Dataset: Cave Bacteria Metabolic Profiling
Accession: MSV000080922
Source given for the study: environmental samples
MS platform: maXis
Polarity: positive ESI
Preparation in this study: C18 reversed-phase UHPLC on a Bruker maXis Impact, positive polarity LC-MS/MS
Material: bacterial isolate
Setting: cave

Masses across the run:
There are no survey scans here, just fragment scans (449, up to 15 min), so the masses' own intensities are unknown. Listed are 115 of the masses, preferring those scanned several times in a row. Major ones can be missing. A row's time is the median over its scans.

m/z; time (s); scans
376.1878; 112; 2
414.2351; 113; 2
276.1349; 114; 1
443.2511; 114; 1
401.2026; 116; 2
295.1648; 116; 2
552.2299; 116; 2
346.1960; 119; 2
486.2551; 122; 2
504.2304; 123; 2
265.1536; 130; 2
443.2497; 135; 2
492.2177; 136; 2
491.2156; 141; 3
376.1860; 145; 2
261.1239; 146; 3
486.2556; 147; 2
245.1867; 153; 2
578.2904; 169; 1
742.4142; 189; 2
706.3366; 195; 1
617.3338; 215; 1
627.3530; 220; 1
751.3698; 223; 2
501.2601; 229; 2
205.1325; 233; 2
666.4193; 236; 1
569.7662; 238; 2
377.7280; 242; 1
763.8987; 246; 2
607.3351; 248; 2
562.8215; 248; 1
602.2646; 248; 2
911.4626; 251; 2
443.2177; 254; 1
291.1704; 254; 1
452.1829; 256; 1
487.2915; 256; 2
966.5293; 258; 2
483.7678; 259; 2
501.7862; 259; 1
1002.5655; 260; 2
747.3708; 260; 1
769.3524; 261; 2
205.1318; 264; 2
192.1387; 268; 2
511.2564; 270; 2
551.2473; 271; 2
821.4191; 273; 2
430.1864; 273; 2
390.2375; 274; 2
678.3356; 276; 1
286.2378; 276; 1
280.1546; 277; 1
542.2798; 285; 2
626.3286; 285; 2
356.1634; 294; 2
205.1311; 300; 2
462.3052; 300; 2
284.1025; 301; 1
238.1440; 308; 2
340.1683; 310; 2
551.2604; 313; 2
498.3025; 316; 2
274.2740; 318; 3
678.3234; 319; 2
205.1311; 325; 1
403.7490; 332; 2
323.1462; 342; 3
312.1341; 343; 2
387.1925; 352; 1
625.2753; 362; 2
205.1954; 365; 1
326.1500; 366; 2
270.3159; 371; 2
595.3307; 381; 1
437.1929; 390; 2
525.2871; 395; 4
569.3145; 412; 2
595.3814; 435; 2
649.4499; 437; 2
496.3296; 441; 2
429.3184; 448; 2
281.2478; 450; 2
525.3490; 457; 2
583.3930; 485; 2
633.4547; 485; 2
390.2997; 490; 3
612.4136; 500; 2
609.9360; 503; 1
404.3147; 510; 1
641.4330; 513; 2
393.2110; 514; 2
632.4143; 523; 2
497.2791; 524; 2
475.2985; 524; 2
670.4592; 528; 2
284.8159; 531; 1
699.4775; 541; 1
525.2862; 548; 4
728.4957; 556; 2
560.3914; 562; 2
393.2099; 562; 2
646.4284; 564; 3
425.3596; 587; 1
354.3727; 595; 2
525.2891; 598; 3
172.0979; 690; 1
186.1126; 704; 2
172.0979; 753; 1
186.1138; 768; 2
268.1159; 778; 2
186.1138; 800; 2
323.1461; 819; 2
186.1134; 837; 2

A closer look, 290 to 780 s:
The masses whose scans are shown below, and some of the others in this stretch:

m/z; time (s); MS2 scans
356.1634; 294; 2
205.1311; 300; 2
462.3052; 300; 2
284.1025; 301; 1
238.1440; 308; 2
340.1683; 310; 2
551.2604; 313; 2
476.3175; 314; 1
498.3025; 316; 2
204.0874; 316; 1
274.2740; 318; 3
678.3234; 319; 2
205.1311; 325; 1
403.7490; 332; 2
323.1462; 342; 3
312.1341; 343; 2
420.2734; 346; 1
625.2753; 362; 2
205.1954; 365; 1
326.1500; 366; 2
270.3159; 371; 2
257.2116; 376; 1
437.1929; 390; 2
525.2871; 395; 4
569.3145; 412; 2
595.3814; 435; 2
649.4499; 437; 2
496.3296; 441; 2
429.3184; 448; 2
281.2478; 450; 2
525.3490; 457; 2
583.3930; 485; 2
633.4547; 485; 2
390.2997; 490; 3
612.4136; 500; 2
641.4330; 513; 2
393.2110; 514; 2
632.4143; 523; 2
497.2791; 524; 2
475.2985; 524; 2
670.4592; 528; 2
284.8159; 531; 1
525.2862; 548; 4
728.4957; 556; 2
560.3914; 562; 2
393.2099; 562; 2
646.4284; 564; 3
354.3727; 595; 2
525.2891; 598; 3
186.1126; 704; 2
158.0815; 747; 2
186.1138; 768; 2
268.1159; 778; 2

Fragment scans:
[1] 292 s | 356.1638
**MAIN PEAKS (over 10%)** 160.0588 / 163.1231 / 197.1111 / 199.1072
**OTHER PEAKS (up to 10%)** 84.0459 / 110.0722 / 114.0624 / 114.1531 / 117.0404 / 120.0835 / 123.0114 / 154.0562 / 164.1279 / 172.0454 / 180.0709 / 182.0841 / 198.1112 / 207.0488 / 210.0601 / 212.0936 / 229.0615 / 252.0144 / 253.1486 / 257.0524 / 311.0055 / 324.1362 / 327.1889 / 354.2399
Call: By mass alone: 84.0459 C4H6NO+. Formula candidates: C16H26N3O4S+ 0.08. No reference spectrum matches.

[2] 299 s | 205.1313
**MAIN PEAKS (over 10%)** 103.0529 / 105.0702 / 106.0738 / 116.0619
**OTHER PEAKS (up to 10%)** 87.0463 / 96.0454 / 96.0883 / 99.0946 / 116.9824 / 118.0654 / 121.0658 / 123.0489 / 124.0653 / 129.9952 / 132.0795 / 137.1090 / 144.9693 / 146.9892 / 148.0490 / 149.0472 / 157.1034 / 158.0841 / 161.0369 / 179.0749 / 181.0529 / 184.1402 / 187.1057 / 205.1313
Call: By mass alone: 137.1090 C8H13N2+. Formula candidates: C12H17N2O+ 0.26. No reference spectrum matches.

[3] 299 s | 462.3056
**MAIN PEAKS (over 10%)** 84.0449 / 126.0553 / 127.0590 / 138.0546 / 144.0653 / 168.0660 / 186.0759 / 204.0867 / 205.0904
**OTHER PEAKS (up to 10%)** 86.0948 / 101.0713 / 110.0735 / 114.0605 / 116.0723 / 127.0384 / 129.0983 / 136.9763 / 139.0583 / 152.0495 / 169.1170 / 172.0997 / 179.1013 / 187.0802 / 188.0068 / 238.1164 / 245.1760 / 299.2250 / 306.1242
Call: Tentative composition C23H44NO8+.
Peak formulas, by exact mass: 245.1760 C13H25O4+ | 204.0867 C8H14NO5+ | 186.0759 C8H12NO4+ | 168.0660 C8H10NO3+ | 152.0495 C11H6N+ | 144.0653 C6H10NO3+ | 138.0546 C7H8NO2+ | 127.0384 C6H7O3+ | 126.0553 C6H8NO2+ | 116.0723 C5H10NO2+ | 86.0948 C5H12N+ | 84.0449 C4H6NO+

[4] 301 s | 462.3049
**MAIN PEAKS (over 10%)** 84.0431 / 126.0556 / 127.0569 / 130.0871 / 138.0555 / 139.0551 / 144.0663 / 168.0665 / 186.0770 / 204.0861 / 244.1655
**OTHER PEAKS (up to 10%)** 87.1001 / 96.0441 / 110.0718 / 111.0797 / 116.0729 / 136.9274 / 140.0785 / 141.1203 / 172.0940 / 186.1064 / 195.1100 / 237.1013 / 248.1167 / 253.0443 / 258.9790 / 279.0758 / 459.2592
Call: Tentative composition C23H44NO8+. Class: Organooxygen compounds.
Peak formulas, by exact mass: 204.0861 C8H14NO5+ | 186.0770 C8H12NO4+ | 168.0665 C8H10NO3+ | 144.0663 C6H10NO3+ | 139.0551 C11H7+ | 138.0555 C7H8NO2+ | 130.0871 C6H12NO2+ | 126.0556 C6H8NO2+ | 111.0797 C7H11O+ | 96.0441 C5H6NO+ | 84.0431 C4H6NO+

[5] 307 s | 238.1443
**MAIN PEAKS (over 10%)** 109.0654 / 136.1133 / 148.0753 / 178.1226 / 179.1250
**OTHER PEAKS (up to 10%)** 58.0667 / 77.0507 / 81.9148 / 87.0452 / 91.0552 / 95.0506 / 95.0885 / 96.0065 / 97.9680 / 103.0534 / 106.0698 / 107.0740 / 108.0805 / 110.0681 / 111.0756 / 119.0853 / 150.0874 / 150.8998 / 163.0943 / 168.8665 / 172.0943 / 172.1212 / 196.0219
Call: Tentative composition C13H20NO3+.
Peak formulas, by exact mass: 178.1226 C11H16NO+ loss of C2H4O2 | 148.0753 C9H10NO+ loss of C4H10O2 | 136.1133 C9H14N+ | 119.0853 C9H11+ | 109.0654 C7H9O+ | 108.0805 C7H10N+ | 103.0534 C8H7+ | 96.0065 C4H2NO2+ | 95.0506 C6H7O+ | 91.0552 C7H7+ | 87.0452 C4H7O2+ | 58.0667 C3H8N+

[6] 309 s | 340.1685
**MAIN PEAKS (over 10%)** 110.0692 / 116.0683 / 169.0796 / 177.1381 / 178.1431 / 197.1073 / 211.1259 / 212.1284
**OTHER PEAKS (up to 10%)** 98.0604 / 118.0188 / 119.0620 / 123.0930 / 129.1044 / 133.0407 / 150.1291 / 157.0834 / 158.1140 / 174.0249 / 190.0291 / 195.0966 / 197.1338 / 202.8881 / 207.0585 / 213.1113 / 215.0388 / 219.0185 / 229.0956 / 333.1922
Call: Tentative composition C19H22N3O3+. A better scan would help confirm this. Some main peaks are unassigned, so the spectrum may be mixed.

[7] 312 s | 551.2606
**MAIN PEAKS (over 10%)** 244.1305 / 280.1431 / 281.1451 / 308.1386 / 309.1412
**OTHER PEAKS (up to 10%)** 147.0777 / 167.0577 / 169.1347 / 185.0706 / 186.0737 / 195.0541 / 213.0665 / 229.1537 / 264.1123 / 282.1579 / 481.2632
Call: C28H35N6O6+; most likely C28H34N6O6 as [M+H]+. No structure assigned. Class: Carboxylic acids and derivatives.
Peak formulas, by exact mass: 229.1537 C11H21N2O3+ | 213.0665 C12H9N2O2+ | 185.0706 C11H9N2O+ | 169.1347 C9H17N2O+ | 147.0777 C5H11N2O3+

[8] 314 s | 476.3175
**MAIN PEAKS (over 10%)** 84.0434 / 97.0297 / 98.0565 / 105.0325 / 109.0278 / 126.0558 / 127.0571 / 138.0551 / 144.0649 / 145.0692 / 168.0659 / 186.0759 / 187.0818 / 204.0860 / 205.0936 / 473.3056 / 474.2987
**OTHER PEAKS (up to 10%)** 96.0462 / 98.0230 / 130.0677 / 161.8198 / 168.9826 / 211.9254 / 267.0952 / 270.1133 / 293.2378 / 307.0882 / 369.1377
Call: By mass alone: 96.0462 C5H6NO+. No formula scored well. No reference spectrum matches.

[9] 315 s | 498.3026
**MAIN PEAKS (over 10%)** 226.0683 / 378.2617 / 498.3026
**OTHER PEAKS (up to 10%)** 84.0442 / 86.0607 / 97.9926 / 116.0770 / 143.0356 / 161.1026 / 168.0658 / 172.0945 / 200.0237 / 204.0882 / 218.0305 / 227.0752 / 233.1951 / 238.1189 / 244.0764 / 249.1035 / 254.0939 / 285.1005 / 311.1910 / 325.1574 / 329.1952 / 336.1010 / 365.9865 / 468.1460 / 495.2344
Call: By mass alone: 86.0607 C4H8NO+. No formula scored well. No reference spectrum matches.

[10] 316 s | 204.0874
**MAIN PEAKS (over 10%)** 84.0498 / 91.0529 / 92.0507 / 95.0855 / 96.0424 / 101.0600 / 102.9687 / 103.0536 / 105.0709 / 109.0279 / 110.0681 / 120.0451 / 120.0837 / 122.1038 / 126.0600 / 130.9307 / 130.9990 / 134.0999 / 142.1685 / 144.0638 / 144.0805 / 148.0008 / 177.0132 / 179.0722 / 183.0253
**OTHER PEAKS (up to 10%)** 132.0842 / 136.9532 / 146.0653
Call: Formula candidates: C8H14NO5+ 0.32; C9H18NS2+ 0.08. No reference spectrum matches.

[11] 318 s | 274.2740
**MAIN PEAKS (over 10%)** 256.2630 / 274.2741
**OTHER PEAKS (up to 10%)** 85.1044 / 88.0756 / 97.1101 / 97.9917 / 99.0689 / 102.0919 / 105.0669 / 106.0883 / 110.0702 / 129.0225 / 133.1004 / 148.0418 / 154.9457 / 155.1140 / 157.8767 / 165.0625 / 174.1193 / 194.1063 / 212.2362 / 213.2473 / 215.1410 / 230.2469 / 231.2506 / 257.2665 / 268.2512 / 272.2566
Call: Tentative composition C16H36NO2+.
Possible structures (probability): Palmitic acid, CCCCCCCCCCCCCCCC(=O)O as [M+NH4]+, p=0.24 | Lauryldiethanolamine, CCCCCCCCCCCCN(CCO)CCO as [M+H]+, p=0.09 | other, p=0.67
Peak formulas, by exact mass: 274.2741 C16H36NO2+ precursor | 256.2630 C16H34NO+ loss of H2O | 230.2469 C14H32NO+ loss of C2H4O | 212.2362 C14H30N+ loss of C2H6O2 | 102.0919 C5H12NO+ | 88.0756 C4H10NO+

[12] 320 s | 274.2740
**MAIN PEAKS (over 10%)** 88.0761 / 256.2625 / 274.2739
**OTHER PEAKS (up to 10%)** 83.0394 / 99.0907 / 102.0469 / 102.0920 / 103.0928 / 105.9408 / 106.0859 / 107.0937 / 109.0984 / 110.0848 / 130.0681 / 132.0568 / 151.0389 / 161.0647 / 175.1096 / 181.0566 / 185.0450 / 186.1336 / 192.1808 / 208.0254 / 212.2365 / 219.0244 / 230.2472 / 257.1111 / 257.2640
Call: Tentative composition C16H36NO2+.
Possible structures (probability): Palmitic acid, CCCCCCCCCCCCCCCC(=O)O as [M+NH4]+, p=0.24 | Lauryldiethanolamine, CCCCCCCCCCCCN(CCO)CCO as [M+H]+, p=0.14 | other, p=0.62
Peak formulas, by exact mass: 274.2739 C16H36NO2+ precursor | 256.2625 C16H34NO+ loss of H2O | 230.2472 C14H32NO+ loss of C2H4O | 212.2365 C14H30N+ loss of C2H6O2 | 106.0859 C4H12NO2+ | 102.0920 C5H12NO+ | 88.0761 C4H10NO+

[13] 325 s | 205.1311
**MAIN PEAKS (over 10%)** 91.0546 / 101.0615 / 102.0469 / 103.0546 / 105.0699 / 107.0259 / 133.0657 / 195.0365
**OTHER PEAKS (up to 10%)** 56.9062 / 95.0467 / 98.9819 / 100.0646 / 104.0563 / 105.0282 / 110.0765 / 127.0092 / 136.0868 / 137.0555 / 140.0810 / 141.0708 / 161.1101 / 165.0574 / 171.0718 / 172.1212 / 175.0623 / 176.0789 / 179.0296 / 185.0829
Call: Formula candidates: C12H17N2O+ 0.22. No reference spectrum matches.

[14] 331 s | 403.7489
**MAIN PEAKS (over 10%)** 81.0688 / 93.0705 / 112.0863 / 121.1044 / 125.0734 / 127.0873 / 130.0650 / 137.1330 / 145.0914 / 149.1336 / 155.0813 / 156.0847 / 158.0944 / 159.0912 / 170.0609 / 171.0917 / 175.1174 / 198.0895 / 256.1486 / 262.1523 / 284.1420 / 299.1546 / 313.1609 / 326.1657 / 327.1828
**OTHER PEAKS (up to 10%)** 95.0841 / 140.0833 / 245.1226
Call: By mass alone: 149.1336 C11H17+, 93.0705 C7H9+. No formula scored well. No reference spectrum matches.

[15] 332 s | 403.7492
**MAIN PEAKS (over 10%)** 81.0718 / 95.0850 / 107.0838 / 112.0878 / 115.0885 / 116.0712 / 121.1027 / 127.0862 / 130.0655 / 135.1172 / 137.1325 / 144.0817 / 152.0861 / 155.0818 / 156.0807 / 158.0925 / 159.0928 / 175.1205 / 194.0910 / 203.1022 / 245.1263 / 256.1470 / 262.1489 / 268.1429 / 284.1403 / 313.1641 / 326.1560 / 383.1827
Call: By mass alone: 121.1027 C9H13+, 116.0712 C5H10NO2+, 115.0885 C5H11N2O+, 81.0718 C6H9+. No formula scored well. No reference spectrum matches.

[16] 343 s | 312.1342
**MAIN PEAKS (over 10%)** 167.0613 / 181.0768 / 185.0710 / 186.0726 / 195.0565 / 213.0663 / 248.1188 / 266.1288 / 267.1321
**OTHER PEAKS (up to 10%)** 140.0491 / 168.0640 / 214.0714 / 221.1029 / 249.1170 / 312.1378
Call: Tentatively CC(C)C(NC(=O)c1cc2c(cn1)[nH]c1ccccc12)C(=O)O (C17H17N3O3, [M+H]+).
Possible structures for C17H17N3O3 [M+H]+ (probability): CC(C)C(NC(=O)c1cc2c(cn1)[nH]c1ccccc12)C(=O)O, p=0.57 | CC(C)C(NC(=O)c1nccc2c1[nH]c1ccccc12)C(=O)O (in silico), p=0.05 | other, p=0.38
Peak formulas, by exact mass: 312.1378 C17H18N3O3+ precursor | 266.1288 C16H16N3O+ loss of CH2O2 | 248.1188 C16H14N3+ loss of CH2O2 + H2O | 213.0663 C12H9N2O2+ loss of C5H9NO | 195.0565 C12H7N2O+ | 185.0710 C11H9N2O+ | 181.0768 C12H9N2+ | 167.0613 C11H7N2+ | 140.0491 C10H6N+

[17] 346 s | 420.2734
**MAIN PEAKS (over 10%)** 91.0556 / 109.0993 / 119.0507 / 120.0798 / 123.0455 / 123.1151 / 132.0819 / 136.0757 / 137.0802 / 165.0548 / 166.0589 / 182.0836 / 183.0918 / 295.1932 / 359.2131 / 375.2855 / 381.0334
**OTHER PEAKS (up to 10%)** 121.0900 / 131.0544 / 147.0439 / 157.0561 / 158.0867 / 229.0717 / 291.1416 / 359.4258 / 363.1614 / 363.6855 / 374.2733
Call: C24H38NO5+; most likely C24H37NO5 as [M+H]+. No structure assigned.
Peak formulas, by exact mass: 374.2733 C23H36NO3+ loss of CH2O2 | 295.1932 C17H27O4+ | 165.0548 C9H9O3+ | 147.0439 C9H7O2+ | 136.0757 C8H10NO+ | 132.0819 C9H10N+ | 123.1151 C9H15+ | 123.0455 C7H7O2+ | 120.0798 C8H10N+ | 119.0507 C8H7O+ | 91.0556 C7H7+

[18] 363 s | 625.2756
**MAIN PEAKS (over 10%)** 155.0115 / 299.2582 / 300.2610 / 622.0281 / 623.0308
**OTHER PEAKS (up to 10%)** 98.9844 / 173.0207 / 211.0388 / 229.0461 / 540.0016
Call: C24H51O14P2+; most likely C24H50O14P2 as [M+H]+. No structure assigned. Class: Glycerophospholipids.
Peak formulas, by exact mass: 299.2582 C18H35O3+ | 229.0461 C6H14O7P+ | 173.0207 C3H10O6P+ | 98.9844 H4O4P+

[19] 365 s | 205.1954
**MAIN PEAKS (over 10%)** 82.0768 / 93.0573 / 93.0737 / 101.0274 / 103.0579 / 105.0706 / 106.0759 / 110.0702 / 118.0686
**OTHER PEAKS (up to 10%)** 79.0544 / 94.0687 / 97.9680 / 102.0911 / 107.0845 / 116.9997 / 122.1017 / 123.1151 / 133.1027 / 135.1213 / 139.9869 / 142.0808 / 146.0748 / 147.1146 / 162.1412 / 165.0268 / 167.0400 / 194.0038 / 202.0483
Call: Tentative composition C15H25+.
Peak formulas, by exact mass: 133.1027 C10H13+ loss of C5H12 | 123.1151 C9H15+ loss of C6H10 | 107.0845 C8H11+ loss of C7H14 | 105.0706 C8H9+ | 79.0544 C6H7+

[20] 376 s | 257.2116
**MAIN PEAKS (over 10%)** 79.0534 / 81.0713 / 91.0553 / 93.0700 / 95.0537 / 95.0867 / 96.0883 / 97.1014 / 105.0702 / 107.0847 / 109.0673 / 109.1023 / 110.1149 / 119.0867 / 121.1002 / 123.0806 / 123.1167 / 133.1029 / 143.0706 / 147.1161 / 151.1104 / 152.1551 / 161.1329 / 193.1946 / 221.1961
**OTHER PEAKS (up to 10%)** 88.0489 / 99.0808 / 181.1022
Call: Tentative composition C15H29O3+.
Possible structures for C15H28O3 [M+H]+ (probability): 1beta,4beta,7alpha-trihydroxyeudesmane, CC(C)C1(O)CCC2(C)C(O)CCC(C)(O)C2C1, p=0.06 | Bullatantriol, CC(C)(O)CC1CCC2(C)C(O)CCC(C)(O)C12, p=0.06 | other, p=0.88
Peak formulas, by exact mass: 193.1946 C14H25+ loss of CH2O2 + H2O | 161.1329 C12H17+ | 143.0706 C7H11O3+ | 133.1029 C10H13+ | 123.1167 C9H15+ | 123.0806 C8H11O+ | 121.1002 C9H13+ | 119.0867 C9H11+ | 109.1023 C8H13+ | 107.0847 C8H11+ | 105.0702 C8H9+ | 99.0808 C6H11O+ | 97.1014 C7H13+ | 95.0867 C7H11+ | 93.0700 C7H9+ | 91.0553 C7H7+ | 81.0713 C6H9+ | 79.0534 C6H7+

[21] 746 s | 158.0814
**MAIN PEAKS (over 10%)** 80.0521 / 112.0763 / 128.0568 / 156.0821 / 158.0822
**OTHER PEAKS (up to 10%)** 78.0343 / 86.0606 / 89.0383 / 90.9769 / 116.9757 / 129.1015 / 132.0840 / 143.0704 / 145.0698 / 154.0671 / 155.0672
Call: Tentative composition C7H12NO3+. A better scan would help confirm this. Some main peaks are unassigned, so the spectrum may be mixed.

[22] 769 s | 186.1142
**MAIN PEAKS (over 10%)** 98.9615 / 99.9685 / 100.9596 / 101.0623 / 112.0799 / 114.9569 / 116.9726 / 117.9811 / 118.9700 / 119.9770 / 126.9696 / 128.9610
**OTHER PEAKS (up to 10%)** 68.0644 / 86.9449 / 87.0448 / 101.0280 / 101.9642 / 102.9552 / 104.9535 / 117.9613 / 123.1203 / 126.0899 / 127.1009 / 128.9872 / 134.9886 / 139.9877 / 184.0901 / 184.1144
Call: Tentative composition C9H16NO3+. This spectrum alone may not be enough to confirm it. Some main peaks are unassigned, so the spectrum may be mixed.

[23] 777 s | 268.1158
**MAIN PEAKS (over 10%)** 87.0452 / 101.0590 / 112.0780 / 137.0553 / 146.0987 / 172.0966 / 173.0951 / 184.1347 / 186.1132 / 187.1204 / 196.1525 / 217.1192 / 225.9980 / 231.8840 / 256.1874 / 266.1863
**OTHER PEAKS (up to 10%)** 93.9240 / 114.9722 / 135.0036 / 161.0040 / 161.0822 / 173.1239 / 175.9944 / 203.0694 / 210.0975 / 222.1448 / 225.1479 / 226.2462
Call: By mass alone: 87.0452 C4H7O2+. Formula candidates: C13H18NO5+ 0.14. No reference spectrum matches.

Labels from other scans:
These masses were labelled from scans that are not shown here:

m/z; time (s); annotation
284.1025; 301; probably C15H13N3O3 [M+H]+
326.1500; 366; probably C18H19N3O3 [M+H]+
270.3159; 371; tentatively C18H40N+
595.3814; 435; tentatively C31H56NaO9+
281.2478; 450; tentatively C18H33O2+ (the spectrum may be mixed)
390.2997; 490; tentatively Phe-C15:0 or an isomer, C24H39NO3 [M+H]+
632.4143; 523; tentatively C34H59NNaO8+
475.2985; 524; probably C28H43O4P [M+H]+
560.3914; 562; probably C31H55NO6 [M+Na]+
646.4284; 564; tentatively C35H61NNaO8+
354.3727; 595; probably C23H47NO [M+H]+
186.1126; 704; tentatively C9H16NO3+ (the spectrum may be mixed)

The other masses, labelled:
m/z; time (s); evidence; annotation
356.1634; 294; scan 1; unknown
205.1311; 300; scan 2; unknown
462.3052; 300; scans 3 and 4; tentatively C23H44NO8+
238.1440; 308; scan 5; tentatively C13H20NO3+
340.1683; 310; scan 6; tentatively C19H22N3O3+ (the spectrum may be mixed)
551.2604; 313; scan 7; probably C28H34N6O6 [M+H]+
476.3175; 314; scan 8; unknown
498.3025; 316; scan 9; unknown
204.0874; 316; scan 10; unknown
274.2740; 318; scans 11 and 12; tentatively C16H36NO2+
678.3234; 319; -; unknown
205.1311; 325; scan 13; unknown
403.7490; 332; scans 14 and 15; unknown
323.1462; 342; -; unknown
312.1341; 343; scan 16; tentatively CC(C)C(NC(=O)c1cc2c(cn1)[nH]c1ccccc12)C(=O)O, C17H17N3O3 [M+H]+
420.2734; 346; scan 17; probably C24H37NO5 [M+H]+
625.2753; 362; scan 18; probably C24H50O14P2 [M+H]+
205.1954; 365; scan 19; tentatively C15H25+
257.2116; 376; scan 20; tentatively C15H29O3+
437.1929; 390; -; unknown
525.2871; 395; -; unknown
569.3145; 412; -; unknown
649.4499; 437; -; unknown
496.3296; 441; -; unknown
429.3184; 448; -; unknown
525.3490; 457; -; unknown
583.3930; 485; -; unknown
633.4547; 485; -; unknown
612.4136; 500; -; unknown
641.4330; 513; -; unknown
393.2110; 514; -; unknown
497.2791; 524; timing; probably [M+Na]+ of the molecule that gives 475.2985 (C28H43O4P)
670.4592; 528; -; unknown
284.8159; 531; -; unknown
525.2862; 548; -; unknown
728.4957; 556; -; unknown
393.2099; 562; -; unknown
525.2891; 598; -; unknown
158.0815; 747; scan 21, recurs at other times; tentatively C7H12NO3+ (the spectrum may be mixed) (perhaps background, or a peak's tail)
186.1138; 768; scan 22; tentatively C9H16NO3+ (the spectrum may be mixed)
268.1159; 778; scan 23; unknown

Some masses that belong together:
- At 524 s, 2 masses probably come from one molecule, C28H43O4P: 475.2985 [M+H]+ and 497.2791 [M+Na]+.